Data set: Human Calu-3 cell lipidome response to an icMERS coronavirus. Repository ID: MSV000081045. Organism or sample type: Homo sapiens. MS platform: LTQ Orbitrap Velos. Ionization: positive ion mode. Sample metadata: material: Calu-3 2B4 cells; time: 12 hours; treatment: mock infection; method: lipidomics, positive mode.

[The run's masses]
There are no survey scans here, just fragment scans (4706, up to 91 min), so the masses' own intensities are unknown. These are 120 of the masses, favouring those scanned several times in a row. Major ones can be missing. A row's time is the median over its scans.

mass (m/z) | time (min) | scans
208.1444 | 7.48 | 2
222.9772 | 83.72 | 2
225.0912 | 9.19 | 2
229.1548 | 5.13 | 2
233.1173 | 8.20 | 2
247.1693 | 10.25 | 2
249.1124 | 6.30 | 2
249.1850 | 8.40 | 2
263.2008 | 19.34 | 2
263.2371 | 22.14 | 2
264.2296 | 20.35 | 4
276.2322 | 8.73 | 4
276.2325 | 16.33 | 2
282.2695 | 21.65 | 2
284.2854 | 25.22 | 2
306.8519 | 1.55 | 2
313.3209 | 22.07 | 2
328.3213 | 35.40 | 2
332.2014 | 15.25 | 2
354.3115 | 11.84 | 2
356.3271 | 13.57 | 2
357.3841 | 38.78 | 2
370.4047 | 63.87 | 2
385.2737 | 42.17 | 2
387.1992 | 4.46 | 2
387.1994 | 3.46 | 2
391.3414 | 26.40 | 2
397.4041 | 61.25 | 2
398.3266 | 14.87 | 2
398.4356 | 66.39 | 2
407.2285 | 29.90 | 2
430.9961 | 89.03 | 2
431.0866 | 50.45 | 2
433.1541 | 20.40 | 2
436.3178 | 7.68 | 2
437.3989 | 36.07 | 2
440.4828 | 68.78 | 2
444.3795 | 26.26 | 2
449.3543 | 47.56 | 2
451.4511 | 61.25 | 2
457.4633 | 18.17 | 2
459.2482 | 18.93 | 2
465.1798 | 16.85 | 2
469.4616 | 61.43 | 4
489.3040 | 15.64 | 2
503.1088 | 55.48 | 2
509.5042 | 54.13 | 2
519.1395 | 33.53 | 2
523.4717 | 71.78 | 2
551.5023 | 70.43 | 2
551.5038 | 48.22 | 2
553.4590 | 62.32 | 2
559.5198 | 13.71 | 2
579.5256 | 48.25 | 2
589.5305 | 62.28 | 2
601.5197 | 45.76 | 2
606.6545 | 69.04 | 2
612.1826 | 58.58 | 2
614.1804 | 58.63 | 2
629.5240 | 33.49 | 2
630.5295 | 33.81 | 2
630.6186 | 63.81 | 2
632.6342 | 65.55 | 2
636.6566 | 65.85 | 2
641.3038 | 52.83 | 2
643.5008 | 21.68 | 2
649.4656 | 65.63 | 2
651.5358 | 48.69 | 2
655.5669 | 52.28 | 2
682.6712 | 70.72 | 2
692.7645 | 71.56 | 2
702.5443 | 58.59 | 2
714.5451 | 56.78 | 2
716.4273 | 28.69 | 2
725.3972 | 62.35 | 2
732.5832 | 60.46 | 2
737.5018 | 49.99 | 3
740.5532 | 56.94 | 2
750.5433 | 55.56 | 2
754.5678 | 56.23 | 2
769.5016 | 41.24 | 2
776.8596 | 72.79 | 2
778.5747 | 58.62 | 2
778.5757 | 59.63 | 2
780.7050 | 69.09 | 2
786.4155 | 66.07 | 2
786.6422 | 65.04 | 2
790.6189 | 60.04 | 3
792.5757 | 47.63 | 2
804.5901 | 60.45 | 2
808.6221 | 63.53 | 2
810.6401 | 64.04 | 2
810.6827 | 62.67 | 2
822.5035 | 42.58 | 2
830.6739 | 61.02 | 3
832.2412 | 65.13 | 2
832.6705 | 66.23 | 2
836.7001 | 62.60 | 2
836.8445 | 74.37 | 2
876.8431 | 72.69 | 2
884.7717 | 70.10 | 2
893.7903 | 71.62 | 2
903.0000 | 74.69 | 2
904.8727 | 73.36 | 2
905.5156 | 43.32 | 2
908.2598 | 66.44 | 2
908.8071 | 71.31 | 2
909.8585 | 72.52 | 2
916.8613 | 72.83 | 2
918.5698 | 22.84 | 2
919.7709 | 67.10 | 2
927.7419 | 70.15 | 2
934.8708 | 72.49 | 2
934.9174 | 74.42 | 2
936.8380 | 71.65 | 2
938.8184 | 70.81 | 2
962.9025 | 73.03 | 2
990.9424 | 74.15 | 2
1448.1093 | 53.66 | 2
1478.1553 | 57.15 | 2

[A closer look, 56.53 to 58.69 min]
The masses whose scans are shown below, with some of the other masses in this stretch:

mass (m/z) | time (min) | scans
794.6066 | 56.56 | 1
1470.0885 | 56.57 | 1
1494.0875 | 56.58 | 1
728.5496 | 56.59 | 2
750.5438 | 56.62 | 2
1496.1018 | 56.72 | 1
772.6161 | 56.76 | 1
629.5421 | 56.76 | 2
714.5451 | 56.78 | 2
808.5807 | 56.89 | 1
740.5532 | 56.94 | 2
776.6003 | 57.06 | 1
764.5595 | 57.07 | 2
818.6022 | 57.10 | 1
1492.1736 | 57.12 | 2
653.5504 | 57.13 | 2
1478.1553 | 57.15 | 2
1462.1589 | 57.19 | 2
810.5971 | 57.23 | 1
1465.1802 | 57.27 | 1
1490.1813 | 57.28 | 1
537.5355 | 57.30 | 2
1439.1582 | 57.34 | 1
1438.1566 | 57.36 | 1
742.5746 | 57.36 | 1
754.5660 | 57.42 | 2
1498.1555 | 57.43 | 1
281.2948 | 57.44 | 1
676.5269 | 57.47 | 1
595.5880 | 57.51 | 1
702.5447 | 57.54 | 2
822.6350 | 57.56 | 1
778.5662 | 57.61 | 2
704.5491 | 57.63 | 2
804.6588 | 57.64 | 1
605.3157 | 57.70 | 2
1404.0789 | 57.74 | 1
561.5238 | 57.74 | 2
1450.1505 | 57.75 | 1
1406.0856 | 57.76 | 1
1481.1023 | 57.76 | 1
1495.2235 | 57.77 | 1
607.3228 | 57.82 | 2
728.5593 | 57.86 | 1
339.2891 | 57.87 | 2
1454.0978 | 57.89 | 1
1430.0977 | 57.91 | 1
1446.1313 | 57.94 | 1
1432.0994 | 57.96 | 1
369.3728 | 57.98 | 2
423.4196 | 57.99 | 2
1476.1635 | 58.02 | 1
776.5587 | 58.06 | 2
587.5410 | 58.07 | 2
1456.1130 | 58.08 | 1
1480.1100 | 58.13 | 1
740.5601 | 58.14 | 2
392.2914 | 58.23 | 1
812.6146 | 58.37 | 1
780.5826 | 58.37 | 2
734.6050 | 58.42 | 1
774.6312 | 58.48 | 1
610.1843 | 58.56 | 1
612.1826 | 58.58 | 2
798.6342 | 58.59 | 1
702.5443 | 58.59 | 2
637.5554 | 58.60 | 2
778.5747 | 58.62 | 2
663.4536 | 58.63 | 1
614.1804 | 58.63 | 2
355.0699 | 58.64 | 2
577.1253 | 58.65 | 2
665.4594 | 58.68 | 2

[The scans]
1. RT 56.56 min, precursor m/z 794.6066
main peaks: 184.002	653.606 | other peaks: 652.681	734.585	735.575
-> A weak lead: PC 38:3, C46H86NO8P, [M+H-H2O]+.
Fragment ions:
m/z 734.585 C44H81NO5P+ loss of C2H4O2
m/z 184.002 C3H7NO6P+

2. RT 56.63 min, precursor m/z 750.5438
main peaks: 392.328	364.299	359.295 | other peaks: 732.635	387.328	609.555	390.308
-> Tentative composition C43H77NO7P+.
Fragment ions:
m/z 392.328 C25H44O3+•
m/z 387.328 C26H43O2+
m/z 364.299 C19H43NO3P+
m/z 359.295 C24H39O2+

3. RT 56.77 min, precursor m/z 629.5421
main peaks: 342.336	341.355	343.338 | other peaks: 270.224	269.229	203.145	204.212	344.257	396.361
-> Tentative composition C41H71O4+. What was isolated is the M+2 isotope of that ion.

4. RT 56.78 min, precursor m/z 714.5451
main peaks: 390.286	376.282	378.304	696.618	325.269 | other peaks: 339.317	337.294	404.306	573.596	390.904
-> Ion formula C40H77NO7P+; adduct and structure open. This scan alone may not settle the call.

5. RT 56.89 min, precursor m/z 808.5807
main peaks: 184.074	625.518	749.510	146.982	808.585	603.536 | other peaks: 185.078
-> Tentative composition C44H84NNaO8P+. Likely class: Glycerophospholipids. This scan alone may not settle the call.
Fragment ions:
m/z 808.585 C44H84NNaO8P+ (precursor)
m/z 749.510 C41H75NaO8P+ loss of C3H9N
m/z 603.536 C39H71O4+
m/z 146.982 C2H5NaO4P+

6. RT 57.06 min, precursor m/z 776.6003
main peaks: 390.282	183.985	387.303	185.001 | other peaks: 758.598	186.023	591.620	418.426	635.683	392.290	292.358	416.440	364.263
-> Tentative composition C46H82NO8+. This scan alone may not settle the call.

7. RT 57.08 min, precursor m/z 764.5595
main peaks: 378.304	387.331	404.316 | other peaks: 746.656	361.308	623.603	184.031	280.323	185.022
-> Ion formula C44H79NO7P+; adduct and structure open. Likely class: Glycerophospholipids. This scan alone may not settle the call.
Fragment ions:
m/z 404.316 C25H42NO3+

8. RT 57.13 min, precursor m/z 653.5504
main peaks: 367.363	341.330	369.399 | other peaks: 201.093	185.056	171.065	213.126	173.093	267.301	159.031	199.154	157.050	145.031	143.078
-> Ion formula C43H73O4+; adduct and structure open. This scan alone may not settle the call. Some main peaks are unassigned, so the spectrum may be mixed.

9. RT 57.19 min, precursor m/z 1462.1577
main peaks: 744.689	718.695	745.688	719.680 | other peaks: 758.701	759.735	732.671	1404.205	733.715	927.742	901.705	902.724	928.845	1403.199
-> Tentative composition C80H164N2NaO14P2+. Another ion of the same compound would help confirm this. Some main peaks are unassigned, so the spectrum may be mixed.

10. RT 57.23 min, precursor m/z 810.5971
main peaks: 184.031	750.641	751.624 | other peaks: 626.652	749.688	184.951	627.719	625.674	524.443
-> Likely the lipid PC 38:4 (C46H84NO8P, [M+H]+). Some main peaks are unassigned, so the spectrum may be mixed.

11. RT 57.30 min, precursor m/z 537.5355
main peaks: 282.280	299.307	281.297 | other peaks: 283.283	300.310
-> [M+H]+ of C34H68N2O2; a weak lead is N-[2-(hexadecanoylamino)ethyl]hexadecanamide, CCCCCCCCCCCCCCCC(=O)NCCNC(=O)CCCCCCCCCCCCCCC or something close to it. Likely class: Fatty Acyls.
Fragment ions:
m/z 299.307 C18H39N2O+
m/z 282.280 C18H36NO+
m/z 281.297 C18H37N2+

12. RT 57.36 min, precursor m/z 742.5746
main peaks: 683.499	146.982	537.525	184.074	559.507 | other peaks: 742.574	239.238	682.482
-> Tentative composition C40H82NNaO7P+. Likely class: Glycerophospholipids.
Fragment ions:
m/z 742.574 C40H82NNaO7P+ (precursor)
m/z 683.499 C37H73NaO7P+ loss of C3H9N
m/z 559.507 C35H68NaO3+
m/z 537.525 C35H69O3+
m/z 146.982 C2H5NaO4P+

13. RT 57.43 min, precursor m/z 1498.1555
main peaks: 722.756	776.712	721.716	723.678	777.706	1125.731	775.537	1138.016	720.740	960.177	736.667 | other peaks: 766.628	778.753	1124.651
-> Tentative composition C82H164NO17P2+. What was isolated is the M+1 isotope of that ion.

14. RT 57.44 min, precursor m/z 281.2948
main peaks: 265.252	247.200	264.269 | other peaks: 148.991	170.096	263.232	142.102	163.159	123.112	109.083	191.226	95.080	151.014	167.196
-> Neutral losses: NH3 to 264.269. No confident formula. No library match.

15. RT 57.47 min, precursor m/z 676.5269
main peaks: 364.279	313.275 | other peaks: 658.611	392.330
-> Ion formula C37H75NO7P+; adduct and structure open. This scan alone may not settle the call.

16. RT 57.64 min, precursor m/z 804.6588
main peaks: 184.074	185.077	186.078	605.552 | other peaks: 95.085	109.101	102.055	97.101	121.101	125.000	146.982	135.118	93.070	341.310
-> By mass alone: 121.101 C9H13+, 109.101 C8H13+, 102.055 C4H8NO2+, 97.101 C7H13+, 95.085 C7H11+. No confident formula. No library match.

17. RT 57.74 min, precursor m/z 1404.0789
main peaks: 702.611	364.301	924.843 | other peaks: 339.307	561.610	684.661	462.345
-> Tentative composition C78H153N2O14P2+. Another ion of the same compound would help confirm this. Some main peaks are unassigned, so the spectrum may be mixed.

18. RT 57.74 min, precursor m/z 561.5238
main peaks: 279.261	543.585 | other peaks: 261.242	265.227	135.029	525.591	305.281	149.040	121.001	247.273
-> Tentative composition C37H69O3+. This scan alone may not settle the call. Some main peaks are unassigned, so the spectrum may be mixed.

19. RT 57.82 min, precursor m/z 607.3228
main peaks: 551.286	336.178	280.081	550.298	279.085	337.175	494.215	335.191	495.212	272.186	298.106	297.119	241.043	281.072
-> Tentative composition C33H51O6P2+. What was isolated is the M+2 isotope of that ion.

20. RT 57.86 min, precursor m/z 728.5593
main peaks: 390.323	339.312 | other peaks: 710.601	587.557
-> Tentative composition C41H79NO7P+.

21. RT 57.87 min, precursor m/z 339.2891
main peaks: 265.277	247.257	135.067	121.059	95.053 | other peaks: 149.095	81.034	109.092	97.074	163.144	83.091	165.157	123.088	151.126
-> Ion formula C21H39O3+; adduct and structure open. This scan alone may not settle the call. Some main peaks are unassigned, so the spectrum may be mixed.

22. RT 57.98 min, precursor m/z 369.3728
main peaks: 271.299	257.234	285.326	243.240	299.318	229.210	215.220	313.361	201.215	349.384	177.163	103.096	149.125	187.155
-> Tentative composition C24H49O2+. Some main peaks are unassigned, so the spectrum may be mixed.

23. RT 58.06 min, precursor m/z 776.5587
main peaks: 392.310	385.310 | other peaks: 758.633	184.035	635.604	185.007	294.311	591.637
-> Ion formula C45H79NO7P+; adduct and structure open. This scan alone may not settle the call.
Fragment ions:
m/z 385.310 C26H41O2+

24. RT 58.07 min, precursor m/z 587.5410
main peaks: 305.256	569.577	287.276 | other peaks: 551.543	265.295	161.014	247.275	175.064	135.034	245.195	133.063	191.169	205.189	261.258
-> Tentative composition C39H71O3+. This scan alone may not settle the call. Some main peaks are unassigned, so the spectrum may be mixed.

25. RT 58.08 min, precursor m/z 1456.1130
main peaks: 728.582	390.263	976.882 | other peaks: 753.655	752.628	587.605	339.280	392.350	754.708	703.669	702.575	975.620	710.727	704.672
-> Tentative composition C82H157N2O14P2+. Another ion of the same compound would help confirm this. Some main peaks are unassigned, so the spectrum may be mixed.

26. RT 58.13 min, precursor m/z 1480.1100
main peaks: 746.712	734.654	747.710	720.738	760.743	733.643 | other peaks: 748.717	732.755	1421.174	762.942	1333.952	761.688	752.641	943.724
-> Ion formula C84H157N2O14P2+; adduct and structure open. Another ion of the same compound would help confirm this. Some main peaks are unassigned, so the spectrum may be mixed.

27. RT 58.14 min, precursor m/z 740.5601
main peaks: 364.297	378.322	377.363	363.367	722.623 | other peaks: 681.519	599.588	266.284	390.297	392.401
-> Tentative composition C42H79NO7P+.

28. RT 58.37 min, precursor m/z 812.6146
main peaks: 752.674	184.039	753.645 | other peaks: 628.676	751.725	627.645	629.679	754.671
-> Tentative composition C46H87NO8P+. Some main peaks are unassigned, so the spectrum may be mixed.

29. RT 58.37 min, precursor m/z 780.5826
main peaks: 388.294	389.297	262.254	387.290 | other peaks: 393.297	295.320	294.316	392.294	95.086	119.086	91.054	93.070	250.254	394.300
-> Tentative composition C45H81NO7P+. What was isolated is the M+2 isotope of that ion.

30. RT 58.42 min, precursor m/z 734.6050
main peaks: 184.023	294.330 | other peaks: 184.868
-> Tentative composition C41H85NO7P+. This scan alone may not settle the call.

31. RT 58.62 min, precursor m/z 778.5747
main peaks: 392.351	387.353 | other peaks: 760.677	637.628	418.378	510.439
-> Tentative composition C45H81NO7P+. This scan alone may not settle the call.

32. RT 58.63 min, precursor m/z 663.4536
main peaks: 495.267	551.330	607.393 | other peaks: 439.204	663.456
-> [M+H]+ of C42H63O4P; probably Tris(2,4-di-tert-butylphenyl)phosphate, CC(C)(C)c1ccc(OP(=O)(Oc2ccc(C(C)(C)C)cc2C(C)(C)C)Oc2ccc(C(C)(C)C)cc2C(C)(C)C)c(C(C)(C)C)c1 or a near isomer. Likely class: Organic phosphoric acids and derivatives.
Candidates for C42H63O4P [M+H]+, with the chance of each:
Tris(2,4-di-tert-butylphenyl)phosphate, CC(C)(C)c1ccc(OP(=O)(Oc2ccc(C(C)(C)C)cc2C(C)(C)C)Oc2ccc(C(C)(C)C)cc2C(C)(C)C)c(C(C)(C)C)c1: 40%
tris(3,5-ditert-butylphenyl) phosphate, CC(C)(C)c1cc(OP(=O)(Oc2cc(C(C)(C)C)cc(C(C)(C)C)c2)Oc2cc(C(C)(C)C)cc(C(C)(C)C)c2)cc(C(C)(C)C)c1: 4%
other: 56%
Fragment ions:
m/z 663.456 C42H64O4P+ (precursor)
m/z 607.393 C38H56O4P+ loss of C4H8
m/z 551.330 C34H48O4P+
m/z 495.267 C30H40O4P+
m/z 439.204 C26H32O4P+

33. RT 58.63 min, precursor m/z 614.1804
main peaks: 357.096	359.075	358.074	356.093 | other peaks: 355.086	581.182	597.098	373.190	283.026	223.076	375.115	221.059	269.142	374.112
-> Ranked ion formulas (unconfirmed): C29H32N3O10S+, score 0.13. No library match.

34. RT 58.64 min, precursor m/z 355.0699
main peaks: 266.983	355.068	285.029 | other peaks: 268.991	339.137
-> Likely siloxane background ion. This scan alone may not settle the call.

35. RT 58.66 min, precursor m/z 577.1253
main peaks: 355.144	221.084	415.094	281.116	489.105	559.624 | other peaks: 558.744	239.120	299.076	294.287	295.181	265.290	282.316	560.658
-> Likely siloxane background ion. This scan alone may not settle the call.

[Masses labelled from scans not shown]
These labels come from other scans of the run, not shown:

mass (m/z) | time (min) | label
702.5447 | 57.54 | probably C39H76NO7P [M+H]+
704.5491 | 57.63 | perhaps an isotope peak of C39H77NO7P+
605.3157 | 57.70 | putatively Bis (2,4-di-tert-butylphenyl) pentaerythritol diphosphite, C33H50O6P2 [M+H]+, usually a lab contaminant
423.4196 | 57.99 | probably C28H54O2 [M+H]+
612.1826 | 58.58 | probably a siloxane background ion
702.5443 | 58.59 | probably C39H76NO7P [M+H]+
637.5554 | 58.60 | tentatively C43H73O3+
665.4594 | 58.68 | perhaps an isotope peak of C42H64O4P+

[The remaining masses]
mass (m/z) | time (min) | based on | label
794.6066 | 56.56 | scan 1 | tentatively PC 38:3, C46H86NO8P [M+H-H2O]+
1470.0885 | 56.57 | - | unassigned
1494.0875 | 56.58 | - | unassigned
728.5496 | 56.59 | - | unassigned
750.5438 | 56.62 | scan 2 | tentatively C43H77NO7P+
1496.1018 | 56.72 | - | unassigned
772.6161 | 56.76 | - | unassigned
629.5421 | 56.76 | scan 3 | perhaps an isotope peak of C41H71O4+
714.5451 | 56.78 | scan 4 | probably C40H77NO7P+
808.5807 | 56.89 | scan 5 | tentatively C44H84NNaO8P+
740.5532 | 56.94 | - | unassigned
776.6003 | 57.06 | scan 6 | tentatively C46H82NO8+
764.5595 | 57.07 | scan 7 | probably C44H79NO7P+
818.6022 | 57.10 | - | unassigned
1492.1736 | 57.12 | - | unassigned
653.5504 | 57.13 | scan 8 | probably C43H73O4+ (the spectrum may be mixed)
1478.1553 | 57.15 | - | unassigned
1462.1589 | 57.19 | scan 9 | tentatively C80H164N2NaO14P2+ (the spectrum may be mixed)
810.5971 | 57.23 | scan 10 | likely PC 38:4, C46H84NO8P [M+H]+ (the spectrum may be mixed)
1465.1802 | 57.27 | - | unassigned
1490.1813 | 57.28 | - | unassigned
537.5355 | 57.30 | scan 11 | tentatively N-[2-(hexadecanoylamino)ethyl]hexadecanamide or an isomer, C34H68N2O2 [M+H]+, usually a lab contaminant
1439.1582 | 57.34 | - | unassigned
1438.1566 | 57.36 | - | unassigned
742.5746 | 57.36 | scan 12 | tentatively C40H82NNaO7P+
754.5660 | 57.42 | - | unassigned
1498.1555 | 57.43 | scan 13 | perhaps an isotope peak of C82H164NO17P2+
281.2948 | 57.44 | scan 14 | unassigned
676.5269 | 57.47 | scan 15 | probably C37H75NO7P+
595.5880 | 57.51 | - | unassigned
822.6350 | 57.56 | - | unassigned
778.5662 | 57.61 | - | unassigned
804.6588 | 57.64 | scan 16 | unassigned
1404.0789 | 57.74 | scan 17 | tentatively C78H153N2O14P2+ (the spectrum may be mixed)
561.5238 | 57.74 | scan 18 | tentatively C37H69O3+ (the spectrum may be mixed)
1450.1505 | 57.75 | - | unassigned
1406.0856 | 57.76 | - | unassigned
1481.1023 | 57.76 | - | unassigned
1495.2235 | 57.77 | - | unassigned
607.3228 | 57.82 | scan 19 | perhaps an isotope peak of C33H51O6P2+
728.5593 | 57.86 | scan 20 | tentatively C41H79NO7P+
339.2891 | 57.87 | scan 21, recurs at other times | probably C21H39O3+ (the spectrum may be mixed) (perhaps background, or a peak's tail)
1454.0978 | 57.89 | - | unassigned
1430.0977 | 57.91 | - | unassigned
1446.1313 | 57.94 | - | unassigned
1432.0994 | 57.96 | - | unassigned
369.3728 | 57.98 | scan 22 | tentatively C24H49O2+ (the spectrum may be mixed)
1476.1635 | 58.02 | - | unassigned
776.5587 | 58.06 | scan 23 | probably C45H79NO7P+
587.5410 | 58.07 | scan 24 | tentatively C39H71O3+ (the spectrum may be mixed)
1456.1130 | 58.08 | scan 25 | tentatively C82H157N2O14P2+ (the spectrum may be mixed)
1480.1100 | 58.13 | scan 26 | probably C84H157N2O14P2+ (the spectrum may be mixed)
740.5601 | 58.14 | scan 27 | tentatively C42H79NO7P+
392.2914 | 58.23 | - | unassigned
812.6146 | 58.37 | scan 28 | tentatively C46H87NO8P+ (the spectrum may be mixed)
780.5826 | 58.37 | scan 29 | perhaps an isotope peak of C45H81NO7P+
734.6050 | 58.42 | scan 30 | tentatively C41H85NO7P+
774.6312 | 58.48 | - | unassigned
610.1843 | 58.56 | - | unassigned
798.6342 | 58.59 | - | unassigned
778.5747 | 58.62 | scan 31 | tentatively C45H81NO7P+
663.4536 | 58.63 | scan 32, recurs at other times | likely Tris(2,4-di-tert-butylphenyl)phosphate or an isomer, C42H63O4P [M+H]+, usually a lab contaminant (perhaps background, or a peak's tail)
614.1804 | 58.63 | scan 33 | unassigned
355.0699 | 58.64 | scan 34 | probably a siloxane background ion
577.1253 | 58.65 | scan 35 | probably a siloxane background ion